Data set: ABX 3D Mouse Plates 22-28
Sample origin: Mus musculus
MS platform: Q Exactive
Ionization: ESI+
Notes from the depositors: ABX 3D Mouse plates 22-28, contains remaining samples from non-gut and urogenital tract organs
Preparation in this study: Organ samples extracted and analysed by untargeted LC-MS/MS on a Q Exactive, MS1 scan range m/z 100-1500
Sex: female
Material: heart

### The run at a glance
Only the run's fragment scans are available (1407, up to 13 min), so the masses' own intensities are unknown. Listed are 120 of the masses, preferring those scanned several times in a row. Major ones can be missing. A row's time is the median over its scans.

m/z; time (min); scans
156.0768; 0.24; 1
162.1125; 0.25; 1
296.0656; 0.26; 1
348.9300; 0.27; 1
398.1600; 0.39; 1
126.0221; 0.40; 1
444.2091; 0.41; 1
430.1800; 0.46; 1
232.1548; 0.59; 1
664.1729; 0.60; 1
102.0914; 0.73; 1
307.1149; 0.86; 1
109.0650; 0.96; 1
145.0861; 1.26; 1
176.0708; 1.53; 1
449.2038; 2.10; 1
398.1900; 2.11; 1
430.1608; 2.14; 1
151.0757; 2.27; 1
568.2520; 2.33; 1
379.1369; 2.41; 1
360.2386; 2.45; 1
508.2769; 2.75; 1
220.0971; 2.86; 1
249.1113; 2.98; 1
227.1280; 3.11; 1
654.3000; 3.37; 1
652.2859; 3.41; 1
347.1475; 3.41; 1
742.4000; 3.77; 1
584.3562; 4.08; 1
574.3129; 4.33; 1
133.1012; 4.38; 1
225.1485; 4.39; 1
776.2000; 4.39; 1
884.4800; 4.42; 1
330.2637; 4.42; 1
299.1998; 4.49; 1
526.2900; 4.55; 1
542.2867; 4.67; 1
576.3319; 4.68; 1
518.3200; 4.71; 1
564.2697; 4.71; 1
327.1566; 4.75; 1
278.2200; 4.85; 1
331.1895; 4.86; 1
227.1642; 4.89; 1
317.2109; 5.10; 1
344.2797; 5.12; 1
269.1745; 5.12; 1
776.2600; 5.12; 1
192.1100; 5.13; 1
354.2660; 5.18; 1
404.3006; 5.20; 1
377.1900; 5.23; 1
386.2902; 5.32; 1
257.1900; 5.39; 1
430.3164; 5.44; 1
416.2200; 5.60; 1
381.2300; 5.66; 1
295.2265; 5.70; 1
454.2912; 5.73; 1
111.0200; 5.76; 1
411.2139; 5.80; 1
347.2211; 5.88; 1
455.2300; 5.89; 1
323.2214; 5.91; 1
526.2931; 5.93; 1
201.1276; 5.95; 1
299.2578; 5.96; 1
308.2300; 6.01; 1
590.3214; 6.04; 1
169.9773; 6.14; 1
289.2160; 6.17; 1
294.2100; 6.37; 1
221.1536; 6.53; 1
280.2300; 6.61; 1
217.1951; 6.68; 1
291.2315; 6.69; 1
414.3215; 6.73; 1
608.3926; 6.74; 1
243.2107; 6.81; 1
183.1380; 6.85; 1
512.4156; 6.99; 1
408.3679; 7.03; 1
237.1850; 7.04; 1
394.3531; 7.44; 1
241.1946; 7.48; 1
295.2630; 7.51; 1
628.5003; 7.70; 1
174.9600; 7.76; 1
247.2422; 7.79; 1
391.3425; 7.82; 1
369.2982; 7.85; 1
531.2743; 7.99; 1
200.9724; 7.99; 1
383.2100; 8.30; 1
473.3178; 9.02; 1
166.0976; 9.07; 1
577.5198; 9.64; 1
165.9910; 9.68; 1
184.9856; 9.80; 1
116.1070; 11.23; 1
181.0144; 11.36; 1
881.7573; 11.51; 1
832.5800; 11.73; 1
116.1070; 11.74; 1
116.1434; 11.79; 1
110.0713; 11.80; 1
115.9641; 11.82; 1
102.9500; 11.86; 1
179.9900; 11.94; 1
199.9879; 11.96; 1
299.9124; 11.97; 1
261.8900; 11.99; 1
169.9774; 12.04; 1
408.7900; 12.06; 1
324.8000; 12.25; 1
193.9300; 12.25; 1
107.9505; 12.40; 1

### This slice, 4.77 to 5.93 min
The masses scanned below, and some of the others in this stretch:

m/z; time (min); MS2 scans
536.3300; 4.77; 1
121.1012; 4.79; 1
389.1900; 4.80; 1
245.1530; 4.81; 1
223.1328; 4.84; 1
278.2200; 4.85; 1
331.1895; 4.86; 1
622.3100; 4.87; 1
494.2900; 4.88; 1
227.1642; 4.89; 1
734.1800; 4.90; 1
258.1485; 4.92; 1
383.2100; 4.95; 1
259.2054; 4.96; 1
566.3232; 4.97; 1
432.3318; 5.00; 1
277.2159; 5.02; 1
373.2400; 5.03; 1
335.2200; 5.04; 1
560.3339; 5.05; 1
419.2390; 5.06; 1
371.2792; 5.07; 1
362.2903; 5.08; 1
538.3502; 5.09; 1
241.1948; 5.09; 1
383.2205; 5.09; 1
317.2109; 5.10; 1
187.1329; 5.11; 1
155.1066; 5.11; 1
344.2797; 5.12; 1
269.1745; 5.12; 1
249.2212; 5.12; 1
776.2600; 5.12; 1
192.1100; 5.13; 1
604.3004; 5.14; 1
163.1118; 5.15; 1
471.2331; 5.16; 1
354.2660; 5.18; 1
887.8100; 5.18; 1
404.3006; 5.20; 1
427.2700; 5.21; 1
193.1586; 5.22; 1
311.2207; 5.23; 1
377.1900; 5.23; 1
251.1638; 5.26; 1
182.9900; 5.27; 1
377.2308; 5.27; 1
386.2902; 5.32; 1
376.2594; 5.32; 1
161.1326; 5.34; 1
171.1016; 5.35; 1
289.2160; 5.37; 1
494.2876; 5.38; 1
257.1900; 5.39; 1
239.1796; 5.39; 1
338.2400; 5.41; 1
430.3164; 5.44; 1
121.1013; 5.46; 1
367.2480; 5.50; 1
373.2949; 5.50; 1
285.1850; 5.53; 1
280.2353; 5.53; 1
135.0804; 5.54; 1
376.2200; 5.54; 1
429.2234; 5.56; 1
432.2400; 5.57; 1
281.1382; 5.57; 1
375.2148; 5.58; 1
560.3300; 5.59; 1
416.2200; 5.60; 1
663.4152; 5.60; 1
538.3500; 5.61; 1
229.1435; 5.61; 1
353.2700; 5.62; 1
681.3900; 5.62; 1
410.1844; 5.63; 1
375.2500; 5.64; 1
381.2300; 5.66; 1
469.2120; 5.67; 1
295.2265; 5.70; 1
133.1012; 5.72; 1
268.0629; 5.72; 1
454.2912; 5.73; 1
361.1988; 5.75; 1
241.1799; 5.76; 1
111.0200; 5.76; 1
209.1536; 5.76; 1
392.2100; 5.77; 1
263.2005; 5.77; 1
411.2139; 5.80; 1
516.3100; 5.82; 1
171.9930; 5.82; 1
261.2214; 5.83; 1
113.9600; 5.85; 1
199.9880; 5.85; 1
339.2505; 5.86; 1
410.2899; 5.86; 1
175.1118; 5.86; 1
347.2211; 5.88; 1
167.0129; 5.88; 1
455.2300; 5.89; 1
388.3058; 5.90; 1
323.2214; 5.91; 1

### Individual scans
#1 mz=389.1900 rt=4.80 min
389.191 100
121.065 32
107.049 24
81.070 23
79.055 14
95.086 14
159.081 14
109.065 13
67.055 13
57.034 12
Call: Small ions: 121.065 C8H9O+, 109.065 C7H9O+, 107.049 C7H7O+, 95.086 C7H11+, 81.070 C6H9+, 79.055 C6H7+, 67.055 C5H7+, 57.034 C3H5O+. Formula candidates: C21H29N2O3S+, score 0.29.

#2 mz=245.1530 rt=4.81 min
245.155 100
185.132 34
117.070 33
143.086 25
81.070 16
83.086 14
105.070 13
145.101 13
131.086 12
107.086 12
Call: Losses from the precursor: C2H4O2 to 185.132. Small ions: 145.101 C11H13+, 143.086 C11H11+, 131.086 C10H11+, 117.070 C9H9+, 107.086 C8H11+, 105.070 C8H9+, 83.086 C6H11+, 81.070 C6H9+.

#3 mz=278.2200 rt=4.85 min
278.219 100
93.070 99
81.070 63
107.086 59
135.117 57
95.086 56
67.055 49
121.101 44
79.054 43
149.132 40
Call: Ion formula probably C18H29O2+. What was isolated is the M+1 isotope of that ion.

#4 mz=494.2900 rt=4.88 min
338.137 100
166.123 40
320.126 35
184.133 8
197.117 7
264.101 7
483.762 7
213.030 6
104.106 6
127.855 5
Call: Small ions: 166.123 C10H16NO+, 104.106 C5H14NO+.

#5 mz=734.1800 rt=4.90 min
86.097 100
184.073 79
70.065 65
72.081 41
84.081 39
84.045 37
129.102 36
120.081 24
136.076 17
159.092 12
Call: Small ions: 159.092 C10H11N2+, 136.076 C8H10NO+, 129.102 C6H13N2O+, 120.081 C8H10N+, 86.097 C5H12N+, 84.081 C5H10N+, 84.045 C4H6NO+, 72.081 C4H10N+, 70.065 C4H8N+. Commonly read as 136.076 (tyrosine immonium), 120.081 (phenylalanine immonium), 84.081 (lysine or pipecolate immonium), though other structures fit.

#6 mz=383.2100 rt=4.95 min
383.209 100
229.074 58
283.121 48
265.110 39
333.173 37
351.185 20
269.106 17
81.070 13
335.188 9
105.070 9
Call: Small ions: 105.070 C8H9+, 81.070 C6H9+.

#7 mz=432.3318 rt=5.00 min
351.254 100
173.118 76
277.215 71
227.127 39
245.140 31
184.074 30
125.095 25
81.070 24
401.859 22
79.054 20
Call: Small ions: 173.118 C9H17O3+, 81.070 C6H9+, 79.054 C6H7+.

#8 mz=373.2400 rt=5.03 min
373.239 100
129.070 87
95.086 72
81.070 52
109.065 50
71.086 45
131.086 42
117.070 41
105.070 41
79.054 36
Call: Small ions: 131.086 C10H11+, 129.070 C10H9+, 117.070 C9H9+, 109.065 C7H9O+, 105.070 C8H9+, 95.086 C7H11+, 81.070 C6H9+, 79.054 C6H7+, 71.086 C5H11+. Formula candidates: C20H37O4S+, score 0.23.

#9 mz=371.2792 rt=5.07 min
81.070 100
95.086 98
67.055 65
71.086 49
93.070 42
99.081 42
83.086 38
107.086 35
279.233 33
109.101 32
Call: Ion C21H39O5+, likely [M+H]+ of C21H38O5; structure open.
Assigned peaks: m/z 67.055 C5H7+ | m/z 71.086 C5H11+ | m/z 81.070 C6H9+ | m/z 83.086 C6H11+ | m/z 93.070 C7H9+ | m/z 95.086 C7H11+ | m/z 99.081 C6H11O+ | m/z 107.086 C8H11+ | m/z 109.101 C8H13+ | m/z 279.233 C18H31O2+ (loss of C3H8O3)

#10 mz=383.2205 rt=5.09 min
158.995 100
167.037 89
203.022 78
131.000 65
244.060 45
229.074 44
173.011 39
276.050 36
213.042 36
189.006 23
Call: Ion formula probably C22H32NaO4+. A better scan would help confirm this. Some main peaks are unassigned, so the spectrum may be mixed.

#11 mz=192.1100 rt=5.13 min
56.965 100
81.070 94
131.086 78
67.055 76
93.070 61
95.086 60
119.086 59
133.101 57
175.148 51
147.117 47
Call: Ion formula probably C12H15O2+. What was isolated is the M+1 isotope of that ion.

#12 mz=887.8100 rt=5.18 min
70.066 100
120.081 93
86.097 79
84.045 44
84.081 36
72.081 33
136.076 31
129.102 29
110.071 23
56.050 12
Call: Small ions: 136.076 C8H10NO+, 129.102 C6H13N2O+, 120.081 C8H10N+, 110.071 C5H8N3+, 86.097 C5H12N+, 84.081 C5H10N+, 84.045 C4H6NO+, 72.081 C4H10N+, 70.066 C4H8N+, 56.050 C3H6N+. Commonly read as 136.076 (tyrosine immonium), 120.081 (phenylalanine immonium), 110.071 (histidine immonium), though other structures fit.

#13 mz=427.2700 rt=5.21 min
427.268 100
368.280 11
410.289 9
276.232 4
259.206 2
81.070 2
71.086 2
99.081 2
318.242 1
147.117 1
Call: Ion formula probably C23H39O7+. Another ion of the same compound would help confirm this.

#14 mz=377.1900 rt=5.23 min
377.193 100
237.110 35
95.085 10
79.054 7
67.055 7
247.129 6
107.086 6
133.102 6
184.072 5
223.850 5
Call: Small ions: 133.102 C10H13+, 107.086 C8H11+, 95.085 C7H11+, 79.054 C6H7+, 67.055 C5H7+.

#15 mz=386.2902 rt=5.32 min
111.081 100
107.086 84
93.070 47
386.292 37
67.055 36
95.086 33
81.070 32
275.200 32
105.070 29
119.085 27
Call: Ion formula probably C21H40NO5+.
Assigned peaks: m/z 67.055 C5H7+ | m/z 81.070 C6H9+ | m/z 93.070 C7H9+ | m/z 95.086 C7H11+ | m/z 105.070 C8H9+ | m/z 107.086 C8H11+ | m/z 111.081 C7H11O+ | m/z 119.085 C9H11+ | m/z 275.200 C18H27O2+ | m/z 386.292 precursor

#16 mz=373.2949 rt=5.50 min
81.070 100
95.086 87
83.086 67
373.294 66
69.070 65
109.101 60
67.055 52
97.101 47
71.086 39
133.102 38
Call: Tentatively the lipid MG 18:1;O (C21H40O5, [M+H]+).
Assigned peaks: m/z 67.055 C5H7+ | m/z 69.070 C5H9+ | m/z 71.086 C5H11+ | m/z 81.070 C6H9+ | m/z 83.086 C6H11+ | m/z 95.086 C7H11+ | m/z 97.101 C7H13+ | m/z 109.101 C8H13+ | m/z 133.102 C10H13+ | m/z 373.294 precursor

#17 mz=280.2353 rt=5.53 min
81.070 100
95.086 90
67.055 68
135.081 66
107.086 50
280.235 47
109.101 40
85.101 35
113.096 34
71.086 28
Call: Composition C18H31O2+; not identified further. Likely class: Fatty Acyls. What was isolated is the M+1 isotope of that ion.

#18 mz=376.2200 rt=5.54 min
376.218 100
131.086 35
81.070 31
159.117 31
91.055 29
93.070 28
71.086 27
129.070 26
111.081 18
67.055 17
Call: Small ions: 159.117 C12H15+, 131.086 C10H11+, 129.070 C10H9+, 111.081 C7H11O+, 93.070 C7H9+, 91.055 C7H7+, 81.070 C6H9+, 71.086 C5H11+, 67.055 C5H7+. Commonly read as 91.055 (benzyl or tropylium), though other structures fit.

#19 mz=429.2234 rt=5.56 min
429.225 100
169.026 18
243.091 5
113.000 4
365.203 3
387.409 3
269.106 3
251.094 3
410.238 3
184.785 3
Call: Ion formula probably C23H34NaO6+. A better scan would help confirm this.
Assigned peaks: m/z 169.026 C9H6NaO2+ | m/z 429.225 precursor

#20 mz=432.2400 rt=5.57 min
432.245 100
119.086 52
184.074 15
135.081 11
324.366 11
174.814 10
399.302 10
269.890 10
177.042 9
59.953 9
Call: Ion formula probably C24H34NO6+. A better scan would help confirm this.
Assigned peaks: m/z 119.086 C9H11+ | m/z 135.081 C9H11O+ | m/z 177.042 C9H7NO3+•

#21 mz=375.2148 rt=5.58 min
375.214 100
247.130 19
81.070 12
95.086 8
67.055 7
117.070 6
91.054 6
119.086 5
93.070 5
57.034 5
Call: [M+Na]+ of C20H32O5; best candidate, uncertain: Thromboxane A2, CCCCCC(O)C=CC1OC2CC(O2)C1CC=CCCCC(=O)O. A better scan would help confirm this.
Assigned peaks: m/z 57.034 C3H5O+ | m/z 67.055 C5H7+ | m/z 81.070 C6H9+ | m/z 91.054 C7H7+ | m/z 93.070 C7H9+ | m/z 95.086 C7H11+ | m/z 117.070 C9H9+ | m/z 119.086 C9H11+ | m/z 247.130 C13H20NaO3+ | m/z 375.214 precursor
Chance of each structure for C20H32O5 [M+Na]+: Thromboxane A2, CCCCCC(O)C=CC1OC2CC(O2)C1CC=CCCCC(=O)O, p=52% | other, p=48%

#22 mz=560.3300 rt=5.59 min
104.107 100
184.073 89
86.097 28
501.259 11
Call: Probably LPC 18:1;O, C26H52NO8P, as [M+Na]+. Another ion of the same compound would help confirm this.
Assigned peaks: m/z 86.097 C5H12N+ | m/z 104.107 C5H14NO+ | m/z 501.259 C23H43NaO8P+ (loss of C3H9N)

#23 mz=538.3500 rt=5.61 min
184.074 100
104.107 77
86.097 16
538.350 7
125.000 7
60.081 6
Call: Comes out with scan 22, and the two masses fit one molecule, C26H52NO8P, as [M+Na]+ there and [M+H]+ here. [M+H]+ of LPC 18:1;O, C26H52NO8P.
Assigned peaks: m/z 60.081 C3H10N+ | m/z 86.097 C5H12N+ | m/z 104.107 C5H14NO+ | m/z 125.000 C2H6O4P+ | m/z 184.074 C5H15NO4P+ | m/z 538.350 precursor

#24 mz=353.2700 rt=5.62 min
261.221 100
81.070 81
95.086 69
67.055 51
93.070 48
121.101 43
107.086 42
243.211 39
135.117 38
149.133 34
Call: Tentatively the lipid MG 18:3 (C21H36O4, [M+H]+).
Assigned peaks: m/z 67.055 C5H7+ | m/z 81.070 C6H9+ | m/z 93.070 C7H9+ | m/z 95.086 C7H11+ | m/z 107.086 C8H11+ | m/z 121.101 C9H13+ | m/z 135.117 C10H15+ | m/z 149.133 C11H17+ | m/z 243.211 C18H27+ | m/z 261.221 C18H29O+ (loss of C3H8O3)

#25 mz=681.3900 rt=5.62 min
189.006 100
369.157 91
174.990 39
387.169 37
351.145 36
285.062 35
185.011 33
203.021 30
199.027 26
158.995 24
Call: No confident match or formula.

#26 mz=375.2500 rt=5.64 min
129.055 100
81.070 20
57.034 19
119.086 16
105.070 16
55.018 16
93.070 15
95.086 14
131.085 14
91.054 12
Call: Ion formula probably C21H36NaO4+. Another ion of the same compound would help confirm this.
Assigned peaks: m/z 55.018 C3H3O+ | m/z 57.034 C3H5O+ | m/z 81.070 C6H9+ | m/z 91.054 C7H7+ | m/z 93.070 C7H9+ | m/z 95.086 C7H11+ | m/z 105.070 C8H9+ | m/z 119.086 C9H11+ | m/z 129.055 C6H9O3+ | m/z 131.085 C10H11+

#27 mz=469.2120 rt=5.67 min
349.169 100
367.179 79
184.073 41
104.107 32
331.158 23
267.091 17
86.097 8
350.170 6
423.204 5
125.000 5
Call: Small ions: 104.107 C5H14NO+, 86.097 C5H12N+. Commonly read as 104.107 (choline), though other structures fit.

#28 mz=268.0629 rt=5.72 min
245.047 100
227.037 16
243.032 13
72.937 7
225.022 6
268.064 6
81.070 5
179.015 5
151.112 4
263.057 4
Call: Reads as iron adduct ion (FeC11H18NO3+).

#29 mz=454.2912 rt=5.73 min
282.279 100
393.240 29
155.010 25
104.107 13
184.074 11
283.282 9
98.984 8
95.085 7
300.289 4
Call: Probably LPE 16:0, C21H44NO7P, as [M+H]+.
Assigned peaks: m/z 95.085 C7H11+ | m/z 98.984 H4O4P+ | m/z 104.107 C5H14NO+ | m/z 155.010 C3H8O5P+ | m/z 184.074 C5H15NO4P+ | m/z 282.279 C18H36NO+ | m/z 300.289 C18H38NO2+ | m/z 393.240 C19H38O6P+ (loss of C2H7NO)

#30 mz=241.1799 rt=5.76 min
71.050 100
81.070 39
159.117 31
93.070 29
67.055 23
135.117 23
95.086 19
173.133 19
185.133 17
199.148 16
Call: Ion C14H25O3+, likely [M+H]+ of C14H24O3; structure open.
Assigned peaks: m/z 67.055 C5H7+ | m/z 71.050 C4H7O+ | m/z 81.070 C6H9+ | m/z 93.070 C7H9+ | m/z 95.086 C7H11+ | m/z 135.117 C10H15+ | m/z 159.117 C12H15+ | m/z 173.133 C13H17+
Chance of each structure for C14H24O3 [M+H]+: methyl 12-methoxydodeca-9,11-dienoate, COC=CC=CCCCCCCCC(=O)OC, p=21% | other, p=79%

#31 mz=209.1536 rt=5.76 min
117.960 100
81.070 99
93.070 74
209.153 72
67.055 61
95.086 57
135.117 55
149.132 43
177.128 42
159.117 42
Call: Composition C13H21O2+; not identified further. A better scan would help confirm this.
Assigned peaks: m/z 67.055 C5H7+ | m/z 81.070 C6H9+ | m/z 93.070 C7H9+ | m/z 95.086 C7H11+ | m/z 135.117 C10H15+ (loss of C3H6O2) | m/z 149.132 C11H17+ (loss of C2H4O2) | m/z 159.117 C12H15+ | m/z 177.128 C12H17O+ (loss of CH4O) | m/z 209.153 precursor

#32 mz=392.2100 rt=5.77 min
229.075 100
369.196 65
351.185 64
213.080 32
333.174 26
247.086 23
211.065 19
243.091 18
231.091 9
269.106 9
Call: Not annotated.

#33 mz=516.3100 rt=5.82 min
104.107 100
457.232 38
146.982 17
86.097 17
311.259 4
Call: Small ions: 104.107 C5H14NO+, 86.097 C5H12N+. Commonly read as 104.107 (choline), 86.097 (leucine or isoleucine immonium), though other structures fit.

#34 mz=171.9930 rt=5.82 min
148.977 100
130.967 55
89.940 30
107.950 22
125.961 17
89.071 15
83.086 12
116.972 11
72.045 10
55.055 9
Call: Likely inorganic or metal-containing ion.

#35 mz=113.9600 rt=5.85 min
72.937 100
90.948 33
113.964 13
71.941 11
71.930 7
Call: Likely inorganic or metal-containing ion.

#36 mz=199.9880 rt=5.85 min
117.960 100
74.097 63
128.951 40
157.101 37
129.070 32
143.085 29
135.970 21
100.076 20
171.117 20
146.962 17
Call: Likely inorganic or metal-containing ion. A better scan would help confirm this.

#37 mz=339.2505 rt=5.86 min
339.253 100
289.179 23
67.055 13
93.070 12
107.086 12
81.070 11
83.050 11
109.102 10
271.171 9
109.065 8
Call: Ion formula probably C20H35O4+.
Assigned peaks: m/z 67.055 C5H7+ | m/z 81.070 C6H9+ | m/z 83.050 C5H7O+ | m/z 93.070 C7H9+ | m/z 107.086 C8H11+ | m/z 109.065 C7H9O+ | m/z 109.102 C8H13+ | m/z 339.253 precursor

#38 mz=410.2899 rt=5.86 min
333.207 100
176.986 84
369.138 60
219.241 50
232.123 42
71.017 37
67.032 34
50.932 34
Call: Composition C23H40NO5+; not identified further. Some main peaks are unassigned, so the spectrum may be mixed.

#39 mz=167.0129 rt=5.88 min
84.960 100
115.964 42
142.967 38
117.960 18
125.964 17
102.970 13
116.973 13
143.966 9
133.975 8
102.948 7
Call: Likely inorganic or metal-containing ion.

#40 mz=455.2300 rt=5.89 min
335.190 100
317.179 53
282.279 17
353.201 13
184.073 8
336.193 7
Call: Formula candidates: C22H36N2O6P+, score 0.11.

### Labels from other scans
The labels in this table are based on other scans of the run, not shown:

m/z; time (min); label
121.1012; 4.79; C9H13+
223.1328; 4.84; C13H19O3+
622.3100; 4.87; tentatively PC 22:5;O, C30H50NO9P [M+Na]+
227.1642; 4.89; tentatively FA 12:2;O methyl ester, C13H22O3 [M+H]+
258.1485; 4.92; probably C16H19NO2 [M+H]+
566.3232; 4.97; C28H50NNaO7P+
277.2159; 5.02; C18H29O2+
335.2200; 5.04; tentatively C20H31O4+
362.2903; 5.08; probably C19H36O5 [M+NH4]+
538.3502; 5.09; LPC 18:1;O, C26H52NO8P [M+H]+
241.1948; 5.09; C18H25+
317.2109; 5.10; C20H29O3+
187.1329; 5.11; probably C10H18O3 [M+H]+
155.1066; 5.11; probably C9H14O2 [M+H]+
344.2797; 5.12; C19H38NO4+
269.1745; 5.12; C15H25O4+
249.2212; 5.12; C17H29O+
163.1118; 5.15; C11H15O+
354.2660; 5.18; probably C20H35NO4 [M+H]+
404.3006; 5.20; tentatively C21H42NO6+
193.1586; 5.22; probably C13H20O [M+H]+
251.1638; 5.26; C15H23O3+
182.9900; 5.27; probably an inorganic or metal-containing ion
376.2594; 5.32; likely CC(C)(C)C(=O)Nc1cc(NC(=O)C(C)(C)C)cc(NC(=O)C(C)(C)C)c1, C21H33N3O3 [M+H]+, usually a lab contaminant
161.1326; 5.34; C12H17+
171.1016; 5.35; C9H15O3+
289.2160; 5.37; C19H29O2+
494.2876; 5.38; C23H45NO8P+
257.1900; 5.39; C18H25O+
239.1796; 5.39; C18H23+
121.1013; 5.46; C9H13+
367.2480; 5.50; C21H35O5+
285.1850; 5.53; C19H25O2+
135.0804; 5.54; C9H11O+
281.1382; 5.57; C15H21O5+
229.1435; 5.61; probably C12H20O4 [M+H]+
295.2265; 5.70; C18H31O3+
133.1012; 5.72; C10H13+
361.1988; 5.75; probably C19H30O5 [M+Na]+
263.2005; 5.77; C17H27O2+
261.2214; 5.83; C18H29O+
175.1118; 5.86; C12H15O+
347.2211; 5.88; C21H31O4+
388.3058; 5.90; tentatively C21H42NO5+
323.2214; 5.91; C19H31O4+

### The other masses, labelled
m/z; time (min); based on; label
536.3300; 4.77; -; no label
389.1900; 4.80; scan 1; no label
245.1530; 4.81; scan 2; no label
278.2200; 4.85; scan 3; perhaps an isotope peak of C18H29O2+
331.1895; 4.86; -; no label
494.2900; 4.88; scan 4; no label
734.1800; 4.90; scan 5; no label
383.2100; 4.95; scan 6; no label
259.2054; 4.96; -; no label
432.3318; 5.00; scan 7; no label
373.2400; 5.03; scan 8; no label
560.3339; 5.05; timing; probably [M+Na]+ of the molecule that gives 538.3502 (LPC 18:1;O)
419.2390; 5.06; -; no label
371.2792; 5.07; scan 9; probably C21H38O5 [M+H]+
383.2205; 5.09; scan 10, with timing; tentatively C22H32NaO4+ (the spectrum may be mixed), though it may just be [M+K]+ of the molecule that gives 362.2903 (C19H36O5)
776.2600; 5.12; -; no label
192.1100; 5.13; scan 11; perhaps an isotope peak of C12H15O2+
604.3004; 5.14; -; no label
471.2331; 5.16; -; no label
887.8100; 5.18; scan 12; no label
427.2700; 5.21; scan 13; tentatively C23H39O7+
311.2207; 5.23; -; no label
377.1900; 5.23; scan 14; no label
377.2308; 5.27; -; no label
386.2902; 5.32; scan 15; tentatively C21H40NO5+
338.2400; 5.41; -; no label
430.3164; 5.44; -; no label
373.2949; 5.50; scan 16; tentatively MG 18:1;O, C21H40O5 [M+H]+
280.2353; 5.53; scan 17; perhaps an isotope peak of C18H31O2+
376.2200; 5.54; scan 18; no label
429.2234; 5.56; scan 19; tentatively C23H34NaO6+
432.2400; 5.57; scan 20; tentatively C24H34NO6+
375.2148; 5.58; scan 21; tentatively Thromboxane A2, C20H32O5 [M+Na]+
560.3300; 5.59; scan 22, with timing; probably [M+Na]+ of the molecule that gives 538.3500 (LPC 18:1;O)
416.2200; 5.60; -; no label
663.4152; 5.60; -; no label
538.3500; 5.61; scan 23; LPC 18:1;O, C26H52NO8P [M+H]+
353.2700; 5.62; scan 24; tentatively MG 18:3, C21H36O4 [M+H]+
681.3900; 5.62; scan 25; no label
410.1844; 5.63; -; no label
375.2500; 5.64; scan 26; tentatively C21H36NaO4+
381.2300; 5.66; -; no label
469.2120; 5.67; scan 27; no label
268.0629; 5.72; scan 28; probably an iron adduct ion
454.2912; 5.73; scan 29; likely LPE 16:0, C21H44NO7P [M+H]+
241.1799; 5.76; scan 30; probably C14H24O3 [M+H]+
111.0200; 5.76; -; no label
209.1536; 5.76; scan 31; probably C13H21O2+
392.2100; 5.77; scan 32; no label
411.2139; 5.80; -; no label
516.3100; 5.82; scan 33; no label
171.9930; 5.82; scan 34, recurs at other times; probably an inorganic or metal-containing ion (perhaps background, or a peak's tail)
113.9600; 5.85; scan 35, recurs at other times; probably an inorganic or metal-containing ion (perhaps background, or a peak's tail)
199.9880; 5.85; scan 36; probably an inorganic or metal-containing ion
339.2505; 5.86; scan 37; tentatively C20H35O4+
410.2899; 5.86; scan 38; probably C23H40NO5+ (the spectrum may be mixed)
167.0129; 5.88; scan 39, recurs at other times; probably an inorganic or metal-containing ion (perhaps background, or a peak's tail)
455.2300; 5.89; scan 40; no label

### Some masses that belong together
- At 5.09 min, 2 masses probably come from one molecule, LPC 18:1;O (C26H52NO8P): 538.3502 [M+H]+ and 560.3339 [M+Na]+.
- At 5.61 min, 2 masses probably come from one molecule, LPC 18:1;O (C26H52NO8P): 538.3500 [M+H]+ and 560.3300 [M+Na]+.